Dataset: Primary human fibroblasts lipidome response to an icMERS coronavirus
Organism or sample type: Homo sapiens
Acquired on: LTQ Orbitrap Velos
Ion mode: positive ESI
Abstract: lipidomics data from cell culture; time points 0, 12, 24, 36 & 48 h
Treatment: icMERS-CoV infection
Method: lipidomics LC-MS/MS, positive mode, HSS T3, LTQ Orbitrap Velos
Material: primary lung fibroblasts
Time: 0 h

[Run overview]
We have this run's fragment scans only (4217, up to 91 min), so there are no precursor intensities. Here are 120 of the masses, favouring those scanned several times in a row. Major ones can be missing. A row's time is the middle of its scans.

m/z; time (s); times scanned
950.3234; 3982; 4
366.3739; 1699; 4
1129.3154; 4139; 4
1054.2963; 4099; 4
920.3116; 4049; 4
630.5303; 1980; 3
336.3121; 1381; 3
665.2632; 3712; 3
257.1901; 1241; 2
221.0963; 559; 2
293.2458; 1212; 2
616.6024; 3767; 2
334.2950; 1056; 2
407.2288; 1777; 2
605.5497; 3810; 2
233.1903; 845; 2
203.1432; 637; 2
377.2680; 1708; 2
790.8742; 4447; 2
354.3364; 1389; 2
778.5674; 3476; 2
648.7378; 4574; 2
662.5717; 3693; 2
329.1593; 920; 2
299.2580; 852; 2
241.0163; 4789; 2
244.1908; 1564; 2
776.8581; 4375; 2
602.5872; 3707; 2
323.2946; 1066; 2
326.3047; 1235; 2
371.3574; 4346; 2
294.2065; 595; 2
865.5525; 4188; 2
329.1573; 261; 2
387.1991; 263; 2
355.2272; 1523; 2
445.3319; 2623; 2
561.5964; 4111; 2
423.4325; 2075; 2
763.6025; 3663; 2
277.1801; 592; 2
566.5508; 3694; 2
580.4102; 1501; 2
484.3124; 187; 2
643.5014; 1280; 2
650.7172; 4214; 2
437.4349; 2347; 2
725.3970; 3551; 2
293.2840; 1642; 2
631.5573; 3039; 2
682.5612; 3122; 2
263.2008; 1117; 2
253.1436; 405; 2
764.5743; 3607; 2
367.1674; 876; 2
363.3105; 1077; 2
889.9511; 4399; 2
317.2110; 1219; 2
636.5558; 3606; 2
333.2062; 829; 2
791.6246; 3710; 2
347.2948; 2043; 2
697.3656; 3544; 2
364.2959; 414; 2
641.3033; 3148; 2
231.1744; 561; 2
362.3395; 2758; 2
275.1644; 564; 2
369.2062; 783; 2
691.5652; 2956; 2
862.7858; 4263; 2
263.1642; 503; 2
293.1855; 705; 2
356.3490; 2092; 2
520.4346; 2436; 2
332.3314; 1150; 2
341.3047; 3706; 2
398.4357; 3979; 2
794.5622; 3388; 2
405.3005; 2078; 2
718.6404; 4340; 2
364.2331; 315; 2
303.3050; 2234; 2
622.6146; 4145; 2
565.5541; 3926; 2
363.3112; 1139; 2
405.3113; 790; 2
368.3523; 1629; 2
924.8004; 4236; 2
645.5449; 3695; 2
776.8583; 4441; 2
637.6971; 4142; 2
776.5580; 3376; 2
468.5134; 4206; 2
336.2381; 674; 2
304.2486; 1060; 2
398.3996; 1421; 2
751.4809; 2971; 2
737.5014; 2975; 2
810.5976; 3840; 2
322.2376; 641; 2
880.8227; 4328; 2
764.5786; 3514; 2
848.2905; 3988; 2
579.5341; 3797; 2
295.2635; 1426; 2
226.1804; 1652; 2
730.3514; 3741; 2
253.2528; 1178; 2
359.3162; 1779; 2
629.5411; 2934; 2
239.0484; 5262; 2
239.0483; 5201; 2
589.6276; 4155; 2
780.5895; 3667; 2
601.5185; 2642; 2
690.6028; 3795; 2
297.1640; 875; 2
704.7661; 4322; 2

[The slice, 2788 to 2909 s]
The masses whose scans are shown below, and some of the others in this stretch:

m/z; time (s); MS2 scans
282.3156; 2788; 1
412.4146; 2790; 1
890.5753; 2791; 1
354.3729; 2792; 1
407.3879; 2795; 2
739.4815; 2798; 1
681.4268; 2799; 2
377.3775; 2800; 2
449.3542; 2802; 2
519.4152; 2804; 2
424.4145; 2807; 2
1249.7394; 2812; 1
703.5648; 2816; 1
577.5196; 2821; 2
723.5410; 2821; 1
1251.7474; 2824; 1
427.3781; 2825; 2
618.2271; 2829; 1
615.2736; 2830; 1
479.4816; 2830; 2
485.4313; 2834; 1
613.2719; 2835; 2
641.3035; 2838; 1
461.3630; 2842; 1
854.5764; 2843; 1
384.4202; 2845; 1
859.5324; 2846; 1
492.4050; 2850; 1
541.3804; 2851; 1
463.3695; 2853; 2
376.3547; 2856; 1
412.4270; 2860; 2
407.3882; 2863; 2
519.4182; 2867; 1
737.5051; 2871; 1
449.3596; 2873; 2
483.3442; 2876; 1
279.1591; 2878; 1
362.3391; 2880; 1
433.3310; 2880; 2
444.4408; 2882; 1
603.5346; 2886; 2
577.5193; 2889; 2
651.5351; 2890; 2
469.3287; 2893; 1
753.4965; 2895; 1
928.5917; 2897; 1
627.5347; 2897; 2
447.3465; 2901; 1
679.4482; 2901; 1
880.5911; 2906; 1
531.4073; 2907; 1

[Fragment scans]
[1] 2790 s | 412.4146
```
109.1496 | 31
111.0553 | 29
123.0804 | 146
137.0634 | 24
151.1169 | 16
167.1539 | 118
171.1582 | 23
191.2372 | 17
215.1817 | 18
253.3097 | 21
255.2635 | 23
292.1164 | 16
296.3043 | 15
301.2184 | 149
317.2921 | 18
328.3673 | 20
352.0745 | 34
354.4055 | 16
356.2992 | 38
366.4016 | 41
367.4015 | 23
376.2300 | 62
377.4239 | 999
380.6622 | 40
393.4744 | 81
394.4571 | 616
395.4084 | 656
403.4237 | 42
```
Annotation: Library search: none. Formula: undetermined. Small ions: 167.1539 C10H19N2+, 123.0804 C8H11O+.

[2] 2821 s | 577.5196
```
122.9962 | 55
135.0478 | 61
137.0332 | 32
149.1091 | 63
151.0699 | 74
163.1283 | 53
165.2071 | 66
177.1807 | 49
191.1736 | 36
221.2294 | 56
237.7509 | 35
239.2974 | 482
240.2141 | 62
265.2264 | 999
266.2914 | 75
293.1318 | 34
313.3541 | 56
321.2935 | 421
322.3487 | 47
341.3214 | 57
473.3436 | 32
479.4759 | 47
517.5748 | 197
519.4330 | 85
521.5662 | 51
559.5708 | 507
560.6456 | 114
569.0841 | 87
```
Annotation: Composition C37H69O4+; not identified further. This scan alone may not settle the call. Some main peaks are unassigned, so the spectrum may be mixed.

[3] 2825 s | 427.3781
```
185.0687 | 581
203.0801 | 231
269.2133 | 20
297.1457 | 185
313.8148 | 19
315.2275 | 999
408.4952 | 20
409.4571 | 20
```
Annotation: Composition C26H51O4+; not identified further. This scan alone may not settle the call. Some main peaks are unassigned, so the spectrum may be mixed.

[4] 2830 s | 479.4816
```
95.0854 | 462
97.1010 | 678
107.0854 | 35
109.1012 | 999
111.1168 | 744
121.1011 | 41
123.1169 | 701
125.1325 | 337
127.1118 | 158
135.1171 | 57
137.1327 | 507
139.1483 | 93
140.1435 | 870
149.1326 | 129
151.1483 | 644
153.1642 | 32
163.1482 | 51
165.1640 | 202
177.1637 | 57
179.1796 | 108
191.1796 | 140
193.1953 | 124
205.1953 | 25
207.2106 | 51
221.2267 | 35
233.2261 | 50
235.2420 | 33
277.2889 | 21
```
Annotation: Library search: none. Formula: undetermined. Small ions: 165.1640 C12H21+, 163.1482 C12H19+, 151.1483 C11H19+, 149.1326 C11H17+, 140.1435 C9H18N+, 139.1483 C10H19+, 137.1327 C10H17+, 135.1171 C10H15+, 127.1118 C8H15O+, 125.1325 C9H17+, 123.1169 C9H15+, 111.1168 C8H15+, 109.1012 C8H13+, 97.1010 C7H13+, 95.0854 C7H11+.

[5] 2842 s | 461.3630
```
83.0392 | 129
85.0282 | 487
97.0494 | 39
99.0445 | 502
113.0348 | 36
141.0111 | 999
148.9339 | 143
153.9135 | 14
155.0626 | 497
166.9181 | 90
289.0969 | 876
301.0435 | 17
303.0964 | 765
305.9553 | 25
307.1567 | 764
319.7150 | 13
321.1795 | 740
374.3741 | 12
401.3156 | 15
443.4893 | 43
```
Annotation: Best ion formula, uncertain: C29H49O4+. Another ion of the same compound would help confirm this. Some main peaks are unassigned, so the spectrum may be mixed.

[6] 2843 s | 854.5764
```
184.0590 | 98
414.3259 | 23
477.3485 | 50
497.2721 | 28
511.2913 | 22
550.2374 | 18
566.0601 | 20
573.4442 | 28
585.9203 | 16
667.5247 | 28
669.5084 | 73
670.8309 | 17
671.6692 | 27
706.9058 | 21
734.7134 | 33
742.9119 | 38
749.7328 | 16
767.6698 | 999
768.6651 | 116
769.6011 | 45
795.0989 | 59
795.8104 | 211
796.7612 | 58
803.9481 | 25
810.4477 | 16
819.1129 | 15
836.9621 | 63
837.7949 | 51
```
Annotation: Best ion formula, uncertain: C43H85NO13P+. Another ion of the same compound would help confirm this. Some main peaks are unassigned, so the spectrum may be mixed.

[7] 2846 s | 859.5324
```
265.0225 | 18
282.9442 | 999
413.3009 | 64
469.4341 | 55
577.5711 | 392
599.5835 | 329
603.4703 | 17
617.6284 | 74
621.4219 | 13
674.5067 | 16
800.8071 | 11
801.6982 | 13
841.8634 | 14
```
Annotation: Best ion formula, uncertain: C43H81NaO13P+. This scan alone may not settle the call.

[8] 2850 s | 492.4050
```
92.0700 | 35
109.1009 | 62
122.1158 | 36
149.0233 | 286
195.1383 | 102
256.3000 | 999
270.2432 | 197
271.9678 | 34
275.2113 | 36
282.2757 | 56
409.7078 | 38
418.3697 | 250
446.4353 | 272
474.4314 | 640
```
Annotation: Best ion formula, uncertain: C30H54NO4+. This scan alone may not settle the call. Confidence 0.74.
Peak formulas, by exact mass: 109.1009 C8H13+; 149.0233 C8H5O3+; 195.1383 C12H19O2+; 256.3000 C17H38N+; 270.2432 C16H32NO2+; 418.3697 C27H48NO2+ (C3H6O2 lost)

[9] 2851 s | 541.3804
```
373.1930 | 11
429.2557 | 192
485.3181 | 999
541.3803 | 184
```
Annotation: Best ion formula, uncertain: C34H54O3P+. Confidence 0.52.
Peak formulas, by exact mass: 429.2557 C26H38O3P+; 485.3181 C30H46O3P+ (C4H8 lost); 541.3803 C34H54O3P+ (precursor)

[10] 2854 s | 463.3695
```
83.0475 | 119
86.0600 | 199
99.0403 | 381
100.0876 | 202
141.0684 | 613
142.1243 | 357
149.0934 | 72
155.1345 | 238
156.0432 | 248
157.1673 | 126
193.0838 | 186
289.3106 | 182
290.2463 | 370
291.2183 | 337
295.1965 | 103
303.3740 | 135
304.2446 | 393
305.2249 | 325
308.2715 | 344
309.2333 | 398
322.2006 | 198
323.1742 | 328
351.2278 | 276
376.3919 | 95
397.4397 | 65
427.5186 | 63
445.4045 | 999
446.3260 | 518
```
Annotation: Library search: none. Formula: undetermined. Small ions: 86.0600 C4H8NO+.

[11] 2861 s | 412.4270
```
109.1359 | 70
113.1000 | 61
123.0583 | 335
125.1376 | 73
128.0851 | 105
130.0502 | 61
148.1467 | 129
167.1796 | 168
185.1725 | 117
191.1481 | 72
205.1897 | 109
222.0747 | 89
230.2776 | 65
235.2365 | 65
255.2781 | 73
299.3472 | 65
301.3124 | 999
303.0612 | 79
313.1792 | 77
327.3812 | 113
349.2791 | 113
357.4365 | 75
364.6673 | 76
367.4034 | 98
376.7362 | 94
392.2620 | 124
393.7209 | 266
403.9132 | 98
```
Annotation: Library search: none. Formula: undetermined. Small ions: 167.1796 C12H23+, 130.0502 C5H8NO3+.

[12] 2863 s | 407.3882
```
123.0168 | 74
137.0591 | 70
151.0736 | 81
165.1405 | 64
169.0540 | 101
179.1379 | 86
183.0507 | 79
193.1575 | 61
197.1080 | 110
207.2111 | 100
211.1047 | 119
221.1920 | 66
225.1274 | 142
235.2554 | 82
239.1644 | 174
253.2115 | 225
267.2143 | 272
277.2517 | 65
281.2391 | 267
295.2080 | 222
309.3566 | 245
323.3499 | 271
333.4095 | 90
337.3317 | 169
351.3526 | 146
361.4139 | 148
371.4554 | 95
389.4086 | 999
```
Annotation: Composition C27H51O2+; not identified further. This scan alone may not settle the call. Some main peaks are unassigned, so the spectrum may be mixed.

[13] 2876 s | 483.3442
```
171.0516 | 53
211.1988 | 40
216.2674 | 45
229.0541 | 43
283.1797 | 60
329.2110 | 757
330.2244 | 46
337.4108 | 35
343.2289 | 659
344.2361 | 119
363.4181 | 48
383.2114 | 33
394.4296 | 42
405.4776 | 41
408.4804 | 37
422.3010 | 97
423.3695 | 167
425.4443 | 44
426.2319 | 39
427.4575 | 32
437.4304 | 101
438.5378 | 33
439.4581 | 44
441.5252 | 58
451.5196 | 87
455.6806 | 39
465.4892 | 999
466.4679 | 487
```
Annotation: Best ion formula, uncertain: C29H48NaO4+.

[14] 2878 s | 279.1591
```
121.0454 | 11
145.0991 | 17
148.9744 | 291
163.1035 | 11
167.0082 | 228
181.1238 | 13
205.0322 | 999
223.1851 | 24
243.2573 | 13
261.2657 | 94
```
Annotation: Composition C16H23O4+; not identified further. This scan alone may not settle the call. Some main peaks are unassigned, so the spectrum may be mixed.

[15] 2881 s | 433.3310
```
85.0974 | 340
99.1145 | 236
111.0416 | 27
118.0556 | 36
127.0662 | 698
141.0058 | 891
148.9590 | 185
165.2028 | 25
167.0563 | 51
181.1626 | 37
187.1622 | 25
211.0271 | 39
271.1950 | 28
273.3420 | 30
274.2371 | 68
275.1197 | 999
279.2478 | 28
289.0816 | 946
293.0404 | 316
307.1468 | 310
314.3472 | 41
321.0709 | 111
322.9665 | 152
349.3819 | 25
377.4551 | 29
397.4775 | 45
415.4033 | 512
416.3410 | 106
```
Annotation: Best ion formula, uncertain: C27H45O4+. This scan alone may not settle the call. Some main peaks are unassigned, so the spectrum may be mixed.

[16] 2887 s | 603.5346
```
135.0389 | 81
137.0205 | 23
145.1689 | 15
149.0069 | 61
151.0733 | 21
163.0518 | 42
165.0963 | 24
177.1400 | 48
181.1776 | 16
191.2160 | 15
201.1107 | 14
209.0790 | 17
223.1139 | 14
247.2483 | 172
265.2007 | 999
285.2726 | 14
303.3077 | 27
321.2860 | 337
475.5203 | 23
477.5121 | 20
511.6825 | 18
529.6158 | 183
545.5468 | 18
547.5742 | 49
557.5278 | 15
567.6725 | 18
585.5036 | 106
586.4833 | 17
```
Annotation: Best ion formula, uncertain: C39H71O4+. Some main peaks are unassigned, so the spectrum may be mixed.

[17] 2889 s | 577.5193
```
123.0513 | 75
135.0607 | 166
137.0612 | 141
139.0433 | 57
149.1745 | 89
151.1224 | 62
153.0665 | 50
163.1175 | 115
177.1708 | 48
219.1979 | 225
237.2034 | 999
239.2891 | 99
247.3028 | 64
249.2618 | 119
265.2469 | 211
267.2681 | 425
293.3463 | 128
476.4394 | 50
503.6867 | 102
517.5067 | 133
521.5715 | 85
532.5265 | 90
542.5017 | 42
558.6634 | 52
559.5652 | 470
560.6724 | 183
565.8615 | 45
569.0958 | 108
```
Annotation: Composition C37H69O4+; not identified further. This scan alone may not settle the call. Some main peaks are unassigned, so the spectrum may be mixed.

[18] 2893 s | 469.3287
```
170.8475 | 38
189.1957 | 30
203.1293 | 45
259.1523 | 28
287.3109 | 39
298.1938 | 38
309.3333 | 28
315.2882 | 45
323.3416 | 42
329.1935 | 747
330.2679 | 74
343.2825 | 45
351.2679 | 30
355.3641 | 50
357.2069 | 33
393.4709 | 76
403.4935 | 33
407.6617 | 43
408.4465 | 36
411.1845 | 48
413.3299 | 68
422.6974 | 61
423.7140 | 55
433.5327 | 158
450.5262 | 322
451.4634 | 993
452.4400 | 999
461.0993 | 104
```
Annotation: Best ion formula, uncertain: C28H46NaO4+. Another ion of the same compound would help confirm this. Some main peaks are unassigned, so the spectrum may be mixed.

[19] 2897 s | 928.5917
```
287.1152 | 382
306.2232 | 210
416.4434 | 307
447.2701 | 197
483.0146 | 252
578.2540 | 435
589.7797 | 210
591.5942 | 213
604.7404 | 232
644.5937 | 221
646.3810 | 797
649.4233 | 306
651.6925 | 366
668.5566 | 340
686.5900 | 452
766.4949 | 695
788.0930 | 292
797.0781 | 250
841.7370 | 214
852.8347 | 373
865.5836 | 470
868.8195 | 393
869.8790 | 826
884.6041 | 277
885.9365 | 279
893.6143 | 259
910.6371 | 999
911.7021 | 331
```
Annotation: Best ion formula, uncertain: C49H87NO13P+. This scan alone may not settle the call.

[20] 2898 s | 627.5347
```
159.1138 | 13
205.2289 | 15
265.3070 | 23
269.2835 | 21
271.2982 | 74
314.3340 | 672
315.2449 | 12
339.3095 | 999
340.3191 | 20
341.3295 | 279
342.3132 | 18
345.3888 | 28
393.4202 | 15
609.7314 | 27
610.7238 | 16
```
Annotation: Best ion formula, uncertain: C41H71O4+. This scan alone may not settle the call. Some main peaks are unassigned, so the spectrum may be mixed.

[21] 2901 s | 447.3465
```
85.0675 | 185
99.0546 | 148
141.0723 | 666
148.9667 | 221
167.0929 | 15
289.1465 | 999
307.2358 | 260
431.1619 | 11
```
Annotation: Best ion formula, uncertain: C28H47O4+. This scan alone may not settle the call. Some main peaks are unassigned, so the spectrum may be mixed.

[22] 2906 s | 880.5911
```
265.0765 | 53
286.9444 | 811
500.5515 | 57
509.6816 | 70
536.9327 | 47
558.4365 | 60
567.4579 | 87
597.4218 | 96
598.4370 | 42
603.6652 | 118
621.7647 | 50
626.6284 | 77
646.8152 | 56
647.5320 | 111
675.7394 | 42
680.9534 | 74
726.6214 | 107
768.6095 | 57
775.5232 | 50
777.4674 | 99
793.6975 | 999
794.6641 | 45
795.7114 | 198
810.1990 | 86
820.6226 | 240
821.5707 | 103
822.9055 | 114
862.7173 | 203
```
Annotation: Best ion formula, uncertain: C45H87NO13P+. Another ion of the same compound would help confirm this.

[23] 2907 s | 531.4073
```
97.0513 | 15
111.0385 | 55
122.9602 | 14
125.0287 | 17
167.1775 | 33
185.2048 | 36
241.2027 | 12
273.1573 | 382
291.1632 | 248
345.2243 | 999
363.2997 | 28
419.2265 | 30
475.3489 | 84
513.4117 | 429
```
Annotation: Best ion formula, uncertain: C30H59O5S+. This scan alone may not settle the call. Some main peaks are unassigned, so the spectrum may be mixed.

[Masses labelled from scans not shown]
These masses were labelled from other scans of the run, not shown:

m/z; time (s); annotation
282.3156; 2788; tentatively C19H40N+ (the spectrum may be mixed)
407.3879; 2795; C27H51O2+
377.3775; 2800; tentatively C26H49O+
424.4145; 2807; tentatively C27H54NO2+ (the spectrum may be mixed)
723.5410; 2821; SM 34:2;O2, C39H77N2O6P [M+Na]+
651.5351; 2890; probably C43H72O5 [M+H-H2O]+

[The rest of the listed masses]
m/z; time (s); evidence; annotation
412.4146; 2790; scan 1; unknown
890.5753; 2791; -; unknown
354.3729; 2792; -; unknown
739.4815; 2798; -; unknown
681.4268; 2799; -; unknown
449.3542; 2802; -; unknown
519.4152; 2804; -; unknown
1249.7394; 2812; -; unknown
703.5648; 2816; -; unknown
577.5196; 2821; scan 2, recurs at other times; probably C37H69O4+ (the spectrum may be mixed) (perhaps background, or a peak's tail)
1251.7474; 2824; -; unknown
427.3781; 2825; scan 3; probably C26H51O4+ (the spectrum may be mixed)
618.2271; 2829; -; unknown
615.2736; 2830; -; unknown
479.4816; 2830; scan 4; unknown
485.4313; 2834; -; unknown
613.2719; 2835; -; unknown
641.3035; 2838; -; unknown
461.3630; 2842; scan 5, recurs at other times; tentatively C29H49O4+ (the spectrum may be mixed) (perhaps background, or a peak's tail)
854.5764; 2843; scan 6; tentatively C43H85NO13P+ (the spectrum may be mixed)
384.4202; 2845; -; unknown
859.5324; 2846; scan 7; tentatively C43H81NaO13P+
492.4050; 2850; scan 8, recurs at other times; tentatively C30H54NO4+ (perhaps background, or a peak's tail)
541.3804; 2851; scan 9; tentatively C34H54O3P+
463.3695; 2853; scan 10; unknown
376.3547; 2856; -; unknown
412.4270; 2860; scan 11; unknown
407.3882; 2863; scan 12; probably C27H51O2+ (the spectrum may be mixed)
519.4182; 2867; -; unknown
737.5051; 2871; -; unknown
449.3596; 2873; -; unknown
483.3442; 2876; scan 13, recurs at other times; tentatively C29H48NaO4+ (perhaps background, or a peak's tail)
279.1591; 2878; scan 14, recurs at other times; probably C16H23O4+ (the spectrum may be mixed) (perhaps background, or a peak's tail)
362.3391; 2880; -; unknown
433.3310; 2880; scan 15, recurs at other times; tentatively C27H45O4+ (the spectrum may be mixed) (perhaps background, or a peak's tail)
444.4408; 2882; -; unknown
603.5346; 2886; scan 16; tentatively C39H71O4+ (the spectrum may be mixed)
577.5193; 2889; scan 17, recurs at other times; probably C37H69O4+ (the spectrum may be mixed) (perhaps background, or a peak's tail)
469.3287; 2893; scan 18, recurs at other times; tentatively C28H46NaO4+ (the spectrum may be mixed) (perhaps background, or a peak's tail)
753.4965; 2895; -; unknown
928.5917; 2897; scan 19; tentatively C49H87NO13P+
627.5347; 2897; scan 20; tentatively C41H71O4+ (the spectrum may be mixed)
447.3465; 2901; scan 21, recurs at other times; tentatively C28H47O4+ (the spectrum may be mixed) (perhaps background, or a peak's tail)
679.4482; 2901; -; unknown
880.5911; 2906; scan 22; tentatively C45H87NO13P+
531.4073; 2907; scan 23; tentatively C30H59O5S+ (the spectrum may be mixed)